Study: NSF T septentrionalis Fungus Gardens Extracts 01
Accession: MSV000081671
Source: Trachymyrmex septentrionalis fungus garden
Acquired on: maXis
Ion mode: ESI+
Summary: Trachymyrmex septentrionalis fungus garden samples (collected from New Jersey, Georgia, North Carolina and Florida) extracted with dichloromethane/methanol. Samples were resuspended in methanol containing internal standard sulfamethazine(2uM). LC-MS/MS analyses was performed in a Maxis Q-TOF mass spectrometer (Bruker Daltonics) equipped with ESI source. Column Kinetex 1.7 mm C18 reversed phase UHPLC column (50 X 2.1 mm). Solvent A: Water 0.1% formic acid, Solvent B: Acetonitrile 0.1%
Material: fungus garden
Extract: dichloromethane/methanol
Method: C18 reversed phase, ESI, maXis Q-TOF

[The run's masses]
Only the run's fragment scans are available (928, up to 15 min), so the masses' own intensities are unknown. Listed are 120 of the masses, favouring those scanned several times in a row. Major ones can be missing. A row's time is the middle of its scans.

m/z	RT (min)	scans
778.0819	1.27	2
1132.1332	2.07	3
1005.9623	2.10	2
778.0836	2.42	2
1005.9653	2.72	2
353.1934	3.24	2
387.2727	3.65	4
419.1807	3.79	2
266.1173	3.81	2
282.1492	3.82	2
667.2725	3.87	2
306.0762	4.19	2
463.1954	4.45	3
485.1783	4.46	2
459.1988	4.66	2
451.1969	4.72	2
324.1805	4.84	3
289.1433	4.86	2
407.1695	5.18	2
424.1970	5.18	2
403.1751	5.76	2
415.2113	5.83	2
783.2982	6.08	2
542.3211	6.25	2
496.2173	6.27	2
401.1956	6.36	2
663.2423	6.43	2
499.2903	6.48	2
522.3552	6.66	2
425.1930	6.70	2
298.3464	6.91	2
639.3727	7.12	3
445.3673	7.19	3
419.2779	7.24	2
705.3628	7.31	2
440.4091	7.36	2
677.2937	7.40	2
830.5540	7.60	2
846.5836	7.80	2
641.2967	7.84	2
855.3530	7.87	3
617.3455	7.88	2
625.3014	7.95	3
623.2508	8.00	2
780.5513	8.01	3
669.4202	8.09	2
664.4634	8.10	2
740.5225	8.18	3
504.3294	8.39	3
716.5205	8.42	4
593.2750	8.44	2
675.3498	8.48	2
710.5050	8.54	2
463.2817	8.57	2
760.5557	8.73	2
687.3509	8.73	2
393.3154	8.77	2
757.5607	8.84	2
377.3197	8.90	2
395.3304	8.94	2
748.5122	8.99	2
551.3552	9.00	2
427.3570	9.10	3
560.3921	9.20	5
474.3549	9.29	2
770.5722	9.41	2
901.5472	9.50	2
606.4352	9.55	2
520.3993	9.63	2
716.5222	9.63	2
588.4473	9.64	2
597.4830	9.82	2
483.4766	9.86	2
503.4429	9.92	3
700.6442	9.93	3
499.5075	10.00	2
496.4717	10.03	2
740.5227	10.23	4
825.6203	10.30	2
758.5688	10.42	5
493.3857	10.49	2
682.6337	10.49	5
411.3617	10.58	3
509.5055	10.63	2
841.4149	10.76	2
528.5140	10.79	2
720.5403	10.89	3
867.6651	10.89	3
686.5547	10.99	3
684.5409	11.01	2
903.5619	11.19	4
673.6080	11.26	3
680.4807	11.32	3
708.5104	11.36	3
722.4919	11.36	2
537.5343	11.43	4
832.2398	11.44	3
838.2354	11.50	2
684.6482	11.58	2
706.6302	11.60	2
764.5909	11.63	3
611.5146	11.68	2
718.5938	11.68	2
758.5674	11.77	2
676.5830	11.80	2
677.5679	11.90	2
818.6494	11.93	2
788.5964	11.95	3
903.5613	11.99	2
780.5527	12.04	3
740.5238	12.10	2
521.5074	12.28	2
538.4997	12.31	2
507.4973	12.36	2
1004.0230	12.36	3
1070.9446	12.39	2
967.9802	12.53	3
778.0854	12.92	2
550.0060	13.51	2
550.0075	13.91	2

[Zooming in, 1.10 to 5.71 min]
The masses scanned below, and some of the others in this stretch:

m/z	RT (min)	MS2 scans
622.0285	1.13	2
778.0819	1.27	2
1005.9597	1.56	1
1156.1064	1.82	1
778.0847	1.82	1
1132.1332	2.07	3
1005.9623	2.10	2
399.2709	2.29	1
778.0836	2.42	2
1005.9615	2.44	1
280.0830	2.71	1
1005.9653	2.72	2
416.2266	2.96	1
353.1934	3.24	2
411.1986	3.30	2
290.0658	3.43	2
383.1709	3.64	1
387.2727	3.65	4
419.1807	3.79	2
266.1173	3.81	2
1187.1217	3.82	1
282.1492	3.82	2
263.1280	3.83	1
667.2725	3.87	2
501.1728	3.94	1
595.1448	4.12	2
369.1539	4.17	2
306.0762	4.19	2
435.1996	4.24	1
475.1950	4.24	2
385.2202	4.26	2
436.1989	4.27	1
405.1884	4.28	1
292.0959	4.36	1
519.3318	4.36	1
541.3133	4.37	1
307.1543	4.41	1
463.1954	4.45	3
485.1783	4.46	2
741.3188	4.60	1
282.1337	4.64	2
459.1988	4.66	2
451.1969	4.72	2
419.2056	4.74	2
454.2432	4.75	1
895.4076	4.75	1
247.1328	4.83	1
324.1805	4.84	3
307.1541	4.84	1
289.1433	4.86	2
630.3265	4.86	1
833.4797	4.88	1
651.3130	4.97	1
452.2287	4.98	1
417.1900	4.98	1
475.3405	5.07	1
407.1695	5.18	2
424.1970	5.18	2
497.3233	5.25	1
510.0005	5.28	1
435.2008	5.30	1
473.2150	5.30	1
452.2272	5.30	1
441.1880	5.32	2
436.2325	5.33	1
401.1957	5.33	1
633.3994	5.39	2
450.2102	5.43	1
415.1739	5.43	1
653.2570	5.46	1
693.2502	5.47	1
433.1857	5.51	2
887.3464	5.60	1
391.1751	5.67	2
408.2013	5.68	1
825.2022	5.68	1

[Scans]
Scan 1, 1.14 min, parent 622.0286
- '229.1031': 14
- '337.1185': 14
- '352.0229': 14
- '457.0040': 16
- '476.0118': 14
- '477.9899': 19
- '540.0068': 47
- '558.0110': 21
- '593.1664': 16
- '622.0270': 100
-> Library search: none. No confident formula. Losses from the precursor: CH2O2 + H2O to 558.0110.

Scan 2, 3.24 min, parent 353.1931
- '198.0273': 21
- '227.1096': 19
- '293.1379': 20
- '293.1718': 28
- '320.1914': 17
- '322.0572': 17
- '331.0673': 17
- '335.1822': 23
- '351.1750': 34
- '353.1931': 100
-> Best ion formula, uncertain: C17H30NaO6+. Some main peaks are unassigned, so the spectrum may be mixed.

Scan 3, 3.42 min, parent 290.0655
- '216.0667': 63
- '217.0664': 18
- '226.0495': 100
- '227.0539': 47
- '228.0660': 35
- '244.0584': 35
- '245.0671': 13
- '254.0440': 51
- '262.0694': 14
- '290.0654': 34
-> Ion formula C14H12NO6+; adduct and structure open. A better scan would help confirm this.
Peak formulas, by exact mass: 290.0654 precursor; 254.0440 C14H8NO4+ loss of 2 H2O; 245.0671 C13H11NO4+•; 228.0660 C13H10NO3+ loss of CH2O3; 226.0495 C13H8NO3+ loss of CH2O2 + H2O
Ranked candidates for C14H11NO6 [M+H]+: Dianthramine, O=C(O)c1ccc(O)cc1Nc1cc(O)ccc1C(=O)O (0.24); Incarxanthone D, O=C1NC2Cc3oc4cccc(O)c4c(=O)c3C1(O)C2O (0.12); not listed (0.64)

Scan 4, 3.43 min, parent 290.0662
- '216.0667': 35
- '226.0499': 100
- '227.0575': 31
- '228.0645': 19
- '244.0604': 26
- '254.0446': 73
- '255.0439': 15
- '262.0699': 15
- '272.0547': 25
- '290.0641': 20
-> Likely formula C14H11NO6 ([M+H]+, ion C14H12NO6+).
Peak formulas, by exact mass: 290.0641 precursor; 272.0547 C14H10NO5+ loss of H2O; 262.0699 C13H12NO5+ loss of CO; 254.0446 C14H8NO4+ loss of 2 H2O; 244.0604 C13H10NO4+ loss of CH2O2; 228.0645 C13H10NO3+ loss of CH2O3; 227.0575 C13H9NO3+•; 226.0499 C13H8NO3+ loss of CH2O2 + H2O
Ranked candidates for C14H11NO6 [M+H]+: Dianthramine, O=C(O)c1ccc(O)cc1Nc1cc(O)ccc1C(=O)O (0.07); Incarxanthone D, O=C1NC2Cc3oc4cccc(O)c4c(=O)c3C1(O)C2O (0.03); not listed (0.90)

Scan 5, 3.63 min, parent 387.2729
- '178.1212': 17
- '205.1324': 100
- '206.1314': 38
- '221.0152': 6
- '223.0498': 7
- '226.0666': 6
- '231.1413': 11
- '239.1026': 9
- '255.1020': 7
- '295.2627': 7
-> Ion formula C20H36N4NaO2+; adduct and structure open. A better scan would help confirm this.
Peak formulas, by exact mass: 205.1324 C12H17N2O+; 178.1212 C9H14N4+•

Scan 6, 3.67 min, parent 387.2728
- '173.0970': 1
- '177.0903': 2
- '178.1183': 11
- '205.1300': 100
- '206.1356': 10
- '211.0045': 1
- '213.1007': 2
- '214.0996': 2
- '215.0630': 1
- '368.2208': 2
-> Ion formula C20H36N4NaO2+; adduct and structure open.
Peak formulas, by exact mass: 205.1300 C10H18N2NaO+

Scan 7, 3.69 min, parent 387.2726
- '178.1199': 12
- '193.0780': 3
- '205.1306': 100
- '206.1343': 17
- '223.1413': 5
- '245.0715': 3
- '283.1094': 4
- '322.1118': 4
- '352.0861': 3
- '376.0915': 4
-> Best ion formula, uncertain: C20H36N4NaO2+. A better scan would help confirm this.
Peak formulas, by exact mass: 223.1413 C10H20N2NaO2+; 205.1306 C10H18N2NaO+; 178.1199 C9H17NNaO+

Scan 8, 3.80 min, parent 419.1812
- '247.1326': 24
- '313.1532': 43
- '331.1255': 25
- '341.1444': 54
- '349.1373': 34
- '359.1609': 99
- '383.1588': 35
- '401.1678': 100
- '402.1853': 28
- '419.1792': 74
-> Best ion formula, uncertain: C21H27N2O7+.

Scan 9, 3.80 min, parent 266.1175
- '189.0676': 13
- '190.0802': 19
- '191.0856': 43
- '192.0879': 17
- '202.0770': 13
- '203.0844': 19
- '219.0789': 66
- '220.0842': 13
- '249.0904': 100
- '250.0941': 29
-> Best ion formula, uncertain: C17H16NO2+. The call may need more than this one scan.

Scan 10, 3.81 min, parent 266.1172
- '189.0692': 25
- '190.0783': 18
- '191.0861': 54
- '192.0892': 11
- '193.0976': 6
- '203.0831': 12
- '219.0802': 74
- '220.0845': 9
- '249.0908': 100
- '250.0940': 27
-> C17H15NO2, [M+H]+: Anonaine or an isomer (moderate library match). c1ccc2c(c1)CC1NCCc3cc4c(c-2c31)OCO4.
Peak formulas, by exact mass: 249.0908 C17H13O2+ loss of NH3; 219.0802 C16H11O+ loss of CH5NO; 191.0861 C15H11+ loss of C2H5NO2; 190.0783 C15H10+•; 189.0692 C15H9+ loss of C2H7NO2

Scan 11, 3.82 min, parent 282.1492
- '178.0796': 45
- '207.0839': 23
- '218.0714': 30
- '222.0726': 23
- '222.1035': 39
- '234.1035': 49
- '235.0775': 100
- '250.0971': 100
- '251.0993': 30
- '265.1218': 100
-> Ion formula C18H20NO2+; adduct and structure open. A better scan would help confirm this.

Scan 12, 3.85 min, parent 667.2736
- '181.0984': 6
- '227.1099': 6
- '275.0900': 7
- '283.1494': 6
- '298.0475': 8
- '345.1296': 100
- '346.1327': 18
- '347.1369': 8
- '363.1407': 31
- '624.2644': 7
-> Best ion formula, uncertain: C34H44NaO12+. A better scan would help confirm this.
Peak formulas, by exact mass: 363.1407 C17H24NaO7+; 345.1296 C17H22NaO6+

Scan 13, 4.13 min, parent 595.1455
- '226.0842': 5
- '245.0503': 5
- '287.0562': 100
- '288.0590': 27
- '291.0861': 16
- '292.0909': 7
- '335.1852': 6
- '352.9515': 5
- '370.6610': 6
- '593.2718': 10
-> Likely formula C30H26O13 ([M+H]+, ion C30H27O13+). Class: Flavonoids.
Peak formulas, by exact mass: 291.0861 C15H15O6+; 287.0562 C15H11O6+; 245.0503 C6H13O10+

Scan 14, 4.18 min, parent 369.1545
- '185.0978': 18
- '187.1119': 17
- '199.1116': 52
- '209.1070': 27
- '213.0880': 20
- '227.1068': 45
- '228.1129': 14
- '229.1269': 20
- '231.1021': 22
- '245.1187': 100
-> Best ion formula, uncertain: C18H25O8+.

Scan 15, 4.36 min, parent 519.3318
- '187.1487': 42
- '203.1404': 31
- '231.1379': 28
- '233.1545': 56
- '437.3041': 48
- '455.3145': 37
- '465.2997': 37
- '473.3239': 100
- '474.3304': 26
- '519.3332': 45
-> Likely formula C30H46O7 ([M+H]+, ion C30H47O7+).
Peak formulas, by exact mass: 519.3332 precursor; 473.3239 C29H45O5+ loss of CH2O2; 465.2997 C30H41O4+ loss of 3 H2O; 455.3145 C29H43O4+ loss of CH2O2 + H2O; 437.3041 C29H41O3+; 233.1545 C15H21O2+; 231.1379 C15H19O2+; 187.1487 C14H19+

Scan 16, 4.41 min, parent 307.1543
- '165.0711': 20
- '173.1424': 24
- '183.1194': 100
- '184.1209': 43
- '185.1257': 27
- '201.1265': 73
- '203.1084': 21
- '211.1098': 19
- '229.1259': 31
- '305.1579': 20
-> Best ion formula, uncertain: C17H23O5+. Some main peaks are unassigned, so the spectrum may be mixed.

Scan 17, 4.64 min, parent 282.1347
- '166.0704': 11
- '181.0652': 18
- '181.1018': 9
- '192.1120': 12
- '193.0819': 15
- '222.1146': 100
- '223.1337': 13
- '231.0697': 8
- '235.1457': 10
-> Best ion formula, uncertain: C14H20NO5+. A better scan would help confirm this.

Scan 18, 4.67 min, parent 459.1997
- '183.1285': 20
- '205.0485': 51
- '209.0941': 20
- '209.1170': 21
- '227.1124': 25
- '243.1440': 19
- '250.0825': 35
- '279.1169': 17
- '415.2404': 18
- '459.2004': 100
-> Best ion formula, uncertain: C23H32NaO8+. This ion alone may not settle the call. Some main peaks are unassigned, so the spectrum may be mixed.

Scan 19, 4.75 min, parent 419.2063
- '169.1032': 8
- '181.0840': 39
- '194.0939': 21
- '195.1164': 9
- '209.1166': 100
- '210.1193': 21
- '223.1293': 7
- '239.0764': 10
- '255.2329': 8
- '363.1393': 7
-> Likely formula C23H30O7 ([M+H]+, ion C23H31O7+).
Peak formulas, by exact mass: 209.1166 C12H17O3+; 195.1164 C15H15+; 194.0939 C11H14O3+•
Ranked candidates for C23H30O7 [M+H]+: COc1cc(CC(C)Oc2c(OC)cc(C=CCO)cc2OC)cc(OC)c1OC (0.16); not listed (0.84)

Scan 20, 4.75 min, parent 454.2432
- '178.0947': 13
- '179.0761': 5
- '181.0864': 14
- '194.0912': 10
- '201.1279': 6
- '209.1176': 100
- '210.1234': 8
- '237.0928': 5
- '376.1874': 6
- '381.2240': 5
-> Ion formula C23H36NO8+; adduct and structure open.
Peak formulas, by exact mass: 209.1176 C12H17O3+; 201.1279 C14H17O+; 181.0864 C10H13O3+

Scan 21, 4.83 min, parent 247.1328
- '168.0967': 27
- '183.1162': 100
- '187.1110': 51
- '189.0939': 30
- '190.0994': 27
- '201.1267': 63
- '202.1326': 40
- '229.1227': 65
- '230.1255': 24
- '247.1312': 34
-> Ion formula C15H19O3+; adduct and structure open.
Peak formulas, by exact mass: 247.1312 precursor; 229.1227 C15H17O2+ loss of H2O; 201.1267 C14H17O+ loss of CH2O2; 190.0994 C12H14O2+•; 187.1110 C13H15O+ loss of C2H4O2; 183.1162 C14H15+ loss of CH2O2 + H2O

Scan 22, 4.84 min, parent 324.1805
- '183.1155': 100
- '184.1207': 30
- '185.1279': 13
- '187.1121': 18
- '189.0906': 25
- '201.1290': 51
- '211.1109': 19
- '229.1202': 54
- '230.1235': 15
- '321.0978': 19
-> Ion formula C17H26NO5+; adduct and structure open. A better scan would help confirm this.

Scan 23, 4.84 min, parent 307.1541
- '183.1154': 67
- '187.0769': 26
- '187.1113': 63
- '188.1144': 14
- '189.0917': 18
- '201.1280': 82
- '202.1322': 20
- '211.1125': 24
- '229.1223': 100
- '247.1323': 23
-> Likely formula C17H22O5 ([M+H]+, ion C17H23O5+). Class: Prenol lipids.
Peak formulas, by exact mass: 247.1323 C15H19O3+ loss of C2H4O2; 229.1223 C15H17O2+ loss of C2H6O3; 211.1125 C15H15O+; 201.1280 C14H17O+; 189.0917 C12H13O2+; 187.1113 C13H15O+

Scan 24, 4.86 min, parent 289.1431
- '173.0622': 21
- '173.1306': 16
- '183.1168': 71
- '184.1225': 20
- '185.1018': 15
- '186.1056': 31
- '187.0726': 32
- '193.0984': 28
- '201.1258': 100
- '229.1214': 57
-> Comes out with scan 23, and together they fit one molecule, C17H22O5, as [M+H]+ there and [M+H-H2O]+ here. The ion is then C17H21O4+.

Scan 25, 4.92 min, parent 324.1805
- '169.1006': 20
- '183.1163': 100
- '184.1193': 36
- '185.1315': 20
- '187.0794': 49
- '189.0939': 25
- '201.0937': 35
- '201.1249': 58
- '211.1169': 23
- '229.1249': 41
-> Elutes with scan 23, and together they fit one molecule, C17H22O5, as [M+H]+ there and [M+NH4]+ here. That would make the ion C17H26NO5+.

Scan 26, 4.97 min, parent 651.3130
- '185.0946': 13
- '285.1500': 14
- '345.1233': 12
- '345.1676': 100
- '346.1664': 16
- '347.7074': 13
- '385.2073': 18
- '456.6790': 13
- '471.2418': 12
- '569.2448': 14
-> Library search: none. No confident formula.

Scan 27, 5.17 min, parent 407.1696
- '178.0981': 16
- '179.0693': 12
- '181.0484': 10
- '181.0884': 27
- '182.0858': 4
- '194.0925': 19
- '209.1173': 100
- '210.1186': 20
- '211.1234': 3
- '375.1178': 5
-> Ion formula C21H27O8+; adduct and structure open. This ion alone may not settle the call.
Peak formulas, by exact mass: 209.1173 C12H17O3+; 181.0484 C9H9O4+; 179.0693 C10H11O3+; 178.0981 C11H14O2+•

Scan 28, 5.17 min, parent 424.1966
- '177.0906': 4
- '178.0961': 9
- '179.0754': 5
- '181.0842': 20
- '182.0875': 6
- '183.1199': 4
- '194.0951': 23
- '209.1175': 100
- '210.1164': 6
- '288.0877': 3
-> Likely formula C21H26O8 ([M+NH4]+, ion C21H30NO8+).
Peak formulas, by exact mass: 209.1175 C12H17O3+; 177.0906 C11H13O2+
Ranked candidates for C21H26O8 [M+NH4]+: COc1cc(CC(C)Oc2c(OC)cc(C(=O)O)cc2OC)cc(OC)c1OC (in silico) (0.11); CCC(OC(=O)c1cc(O)c(OC)c(OC)c1)c1cc(OC)c(OC)c(OC)c1 (in silico) (0.04); not listed (0.85)

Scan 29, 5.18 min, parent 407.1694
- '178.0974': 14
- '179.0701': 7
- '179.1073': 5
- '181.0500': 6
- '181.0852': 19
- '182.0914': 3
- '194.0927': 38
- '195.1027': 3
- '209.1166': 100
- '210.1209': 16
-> Appears at about the same time as scan 28, and together they fit one molecule, C21H26O8, as [M+NH4]+ there and [M+H]+ here. That would make the ion C21H27O8+.
Peak formulas, by exact mass: 209.1166 C12H17O3+; 194.0927 C11H14O3+•; 181.0852 C10H13O3+; 181.0500 C9H9O4+; 179.1073 C11H15O2+; 179.0701 C10H11O3+
Ranked candidates for C21H26O8 [M+H]+: COc1cc(CC(C)Oc2c(OC)cc(C(=O)O)cc2OC)cc(OC)c1OC (in silico) (0.15); not listed (0.85)

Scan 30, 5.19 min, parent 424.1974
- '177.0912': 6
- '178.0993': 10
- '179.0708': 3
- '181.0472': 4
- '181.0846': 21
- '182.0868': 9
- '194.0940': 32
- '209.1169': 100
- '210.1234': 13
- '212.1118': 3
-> Likely formula C21H26O8 ([M+NH4]+, ion C21H30NO8+).
Peak formulas, by exact mass: 209.1169 C12H17O3+; 194.0940 C11H14O3+•; 178.0993 C11H14O2+•; 177.0912 C11H13O2+
Ranked candidates for C21H26O8 [M+NH4]+: COc1cc(CC(C)Oc2c(OC)cc(C(=O)O)cc2OC)cc(OC)c1OC (in silico) (0.11); CCC(OC(=O)c1cc(O)c(OC)c(OC)c1)c1cc(OC)c(OC)c(OC)c1 (in silico) (0.04); not listed (0.85)

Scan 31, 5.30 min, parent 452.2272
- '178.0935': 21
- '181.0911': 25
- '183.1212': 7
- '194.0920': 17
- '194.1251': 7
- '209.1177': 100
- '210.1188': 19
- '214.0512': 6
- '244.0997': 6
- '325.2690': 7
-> Ion formula C23H34NO8+; adduct and structure open.
Peak formulas, by exact mass: 209.1177 C12H17O3+

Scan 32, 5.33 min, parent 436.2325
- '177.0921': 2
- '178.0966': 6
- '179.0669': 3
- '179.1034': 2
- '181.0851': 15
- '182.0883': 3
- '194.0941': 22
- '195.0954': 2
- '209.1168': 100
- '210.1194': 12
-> Likely formula C23H30O7 ([M+NH4]+, ion C23H34NO7+).
Peak formulas, by exact mass: 209.1168 C12H17O3+; 194.0941 C11H14O3+•; 181.0851 C10H13O3+
Ranked candidates for C23H30O7 [M+NH4]+: COc1cc(CC(C)Oc2c(OC)cc(C=CCO)cc2OC)cc(OC)c1OC (0.15); not listed (0.85)

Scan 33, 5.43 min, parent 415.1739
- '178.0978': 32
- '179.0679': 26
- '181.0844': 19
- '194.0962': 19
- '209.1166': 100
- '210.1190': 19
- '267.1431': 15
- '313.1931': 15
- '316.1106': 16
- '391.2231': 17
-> Ion formula C23H27O7+; adduct and structure open.

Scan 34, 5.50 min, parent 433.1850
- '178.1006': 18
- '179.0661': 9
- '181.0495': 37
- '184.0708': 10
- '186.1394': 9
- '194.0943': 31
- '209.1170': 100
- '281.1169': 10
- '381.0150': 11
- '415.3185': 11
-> Ion formula C23H29O8+; adduct and structure open.
Peak formulas, by exact mass: 281.1169 C18H17O3+; 209.1170 C12H17O3+; 194.0943 C11H14O3+•; 181.0495 C9H9O4+

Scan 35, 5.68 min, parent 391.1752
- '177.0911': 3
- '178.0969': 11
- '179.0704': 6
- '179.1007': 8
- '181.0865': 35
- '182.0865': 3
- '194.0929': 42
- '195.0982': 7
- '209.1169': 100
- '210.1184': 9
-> Likely formula C21H26O7 ([M+H]+, ion C21H27O7+).
Peak formulas, by exact mass: 209.1169 C12H17O3+; 194.0929 C11H14O3+•; 181.0865 C10H13O3+; 179.0704 C10H11O3+
Ranked candidates for C21H26O7 [M+H]+: COc1cc(CC(C)Oc2c(OC)cc(C=O)cc2OC)cc(OC)c1OC (0.37); COC(=O)c1ccc(OC(C)Cc2cc(OC)c(OC)c(OC)c2)c(OC)c1 (in silico) (0.05); not listed (0.58)

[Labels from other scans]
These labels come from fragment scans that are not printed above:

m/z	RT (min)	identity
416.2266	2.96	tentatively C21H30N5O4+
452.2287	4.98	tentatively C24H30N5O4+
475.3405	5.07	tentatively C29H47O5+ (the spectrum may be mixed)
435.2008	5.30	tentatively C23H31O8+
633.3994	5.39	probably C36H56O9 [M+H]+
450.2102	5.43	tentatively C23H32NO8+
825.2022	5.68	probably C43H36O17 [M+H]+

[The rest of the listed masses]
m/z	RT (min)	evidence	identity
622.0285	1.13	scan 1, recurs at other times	unassigned (perhaps background, or a peak's tail)
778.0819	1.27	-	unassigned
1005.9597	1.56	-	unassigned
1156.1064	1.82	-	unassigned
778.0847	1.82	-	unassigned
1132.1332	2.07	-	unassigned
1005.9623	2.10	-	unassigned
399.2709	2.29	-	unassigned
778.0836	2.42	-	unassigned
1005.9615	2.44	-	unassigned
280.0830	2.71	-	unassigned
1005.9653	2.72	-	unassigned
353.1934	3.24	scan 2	tentatively C17H30NaO6+ (the spectrum may be mixed)
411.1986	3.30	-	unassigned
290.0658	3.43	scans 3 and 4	probably C14H11NO6 [M+H]+
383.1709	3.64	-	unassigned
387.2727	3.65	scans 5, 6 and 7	probably C20H36N4NaO2+
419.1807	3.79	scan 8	tentatively C21H27N2O7+
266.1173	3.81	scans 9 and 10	tentatively Anonaine or an isomer, C17H15NO2 [M+H]+
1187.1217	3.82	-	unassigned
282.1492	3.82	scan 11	probably C18H20NO2+
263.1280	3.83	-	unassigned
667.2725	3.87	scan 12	tentatively C34H44NaO12+
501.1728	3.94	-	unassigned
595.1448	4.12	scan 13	probably C30H26O13 [M+H]+
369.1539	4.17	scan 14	tentatively C18H25O8+
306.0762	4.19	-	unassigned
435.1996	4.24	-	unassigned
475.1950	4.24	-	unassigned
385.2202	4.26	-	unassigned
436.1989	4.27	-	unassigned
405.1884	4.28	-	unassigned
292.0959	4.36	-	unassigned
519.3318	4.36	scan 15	probably C30H46O7 [M+H]+
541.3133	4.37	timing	probably [M+Na]+ of the molecule that gives 519.3318 (C30H46O7)
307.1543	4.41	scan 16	tentatively C17H23O5+ (the spectrum may be mixed)
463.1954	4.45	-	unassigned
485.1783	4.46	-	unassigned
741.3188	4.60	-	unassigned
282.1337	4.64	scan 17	tentatively C14H20NO5+
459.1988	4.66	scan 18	tentatively C23H32NaO8+ (the spectrum may be mixed)
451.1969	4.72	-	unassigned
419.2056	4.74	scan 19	probably C23H30O7 [M+H]+
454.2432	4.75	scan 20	C23H36NO8+
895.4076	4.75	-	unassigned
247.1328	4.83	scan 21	C15H19O3+
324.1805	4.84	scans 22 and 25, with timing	probably [M+NH4]+ of the molecule that gives 307.1541 (C17H22O5)
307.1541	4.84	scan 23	probably C17H22O5 [M+H]+
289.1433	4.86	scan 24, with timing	probably [M+H-H2O]+ of the molecule that gives 307.1541 (C17H22O5)
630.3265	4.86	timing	probably [2M+NH4]+ of the molecule that gives 307.1541 (C17H22O5)
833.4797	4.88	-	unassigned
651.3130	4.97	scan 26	unassigned
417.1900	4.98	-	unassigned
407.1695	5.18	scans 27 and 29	probably C21H26O8 [M+H]+
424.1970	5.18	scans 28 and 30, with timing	probably [M+NH4]+ of the molecule that gives 407.1695 (C21H26O8)
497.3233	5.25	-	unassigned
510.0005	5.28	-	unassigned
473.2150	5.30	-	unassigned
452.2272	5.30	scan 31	C23H34NO8+
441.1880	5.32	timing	probably [M+Na]+ of the molecule that gives 436.2325 (C23H30O7)
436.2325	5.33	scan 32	probably C23H30O7 [M+NH4]+
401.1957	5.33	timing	probably [M+H-H2O]+ of the molecule that gives 436.2325 (C23H30O7)
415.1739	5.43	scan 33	probably C23H27O7+
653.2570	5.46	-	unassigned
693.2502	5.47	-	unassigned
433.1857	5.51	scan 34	C23H29O8+
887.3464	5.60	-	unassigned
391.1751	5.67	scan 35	probably C21H26O7 [M+H]+
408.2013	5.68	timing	probably [M+NH4]+ of the molecule that gives 391.1751 (C21H26O7)

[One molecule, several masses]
- At 4.36 min, 2 masses probably come from one molecule, C30H46O7: 519.3318 [M+H]+ and 541.3133 [M+Na]+.
- At 4.84 min, 4 masses probably come from one molecule, C17H22O5: 307.1541 [M+H]+, 324.1805 [M+NH4]+, 289.1433 [M+H-H2O]+ and 630.3265 [2M+NH4]+.
- At 5.18 min, 2 masses probably come from one molecule, C21H26O8: 407.1695 [M+H]+ and 424.1970 [M+NH4]+.
- At 5.33 min, 3 masses probably come from one molecule, C23H30O7: 436.2325 [M+NH4]+, 441.1880 [M+Na]+ and 401.1957 [M+H-H2O]+.
- At 5.67 min, 2 masses probably come from one molecule, C21H26O7: 391.1751 [M+H]+ and 408.2013 [M+NH4]+.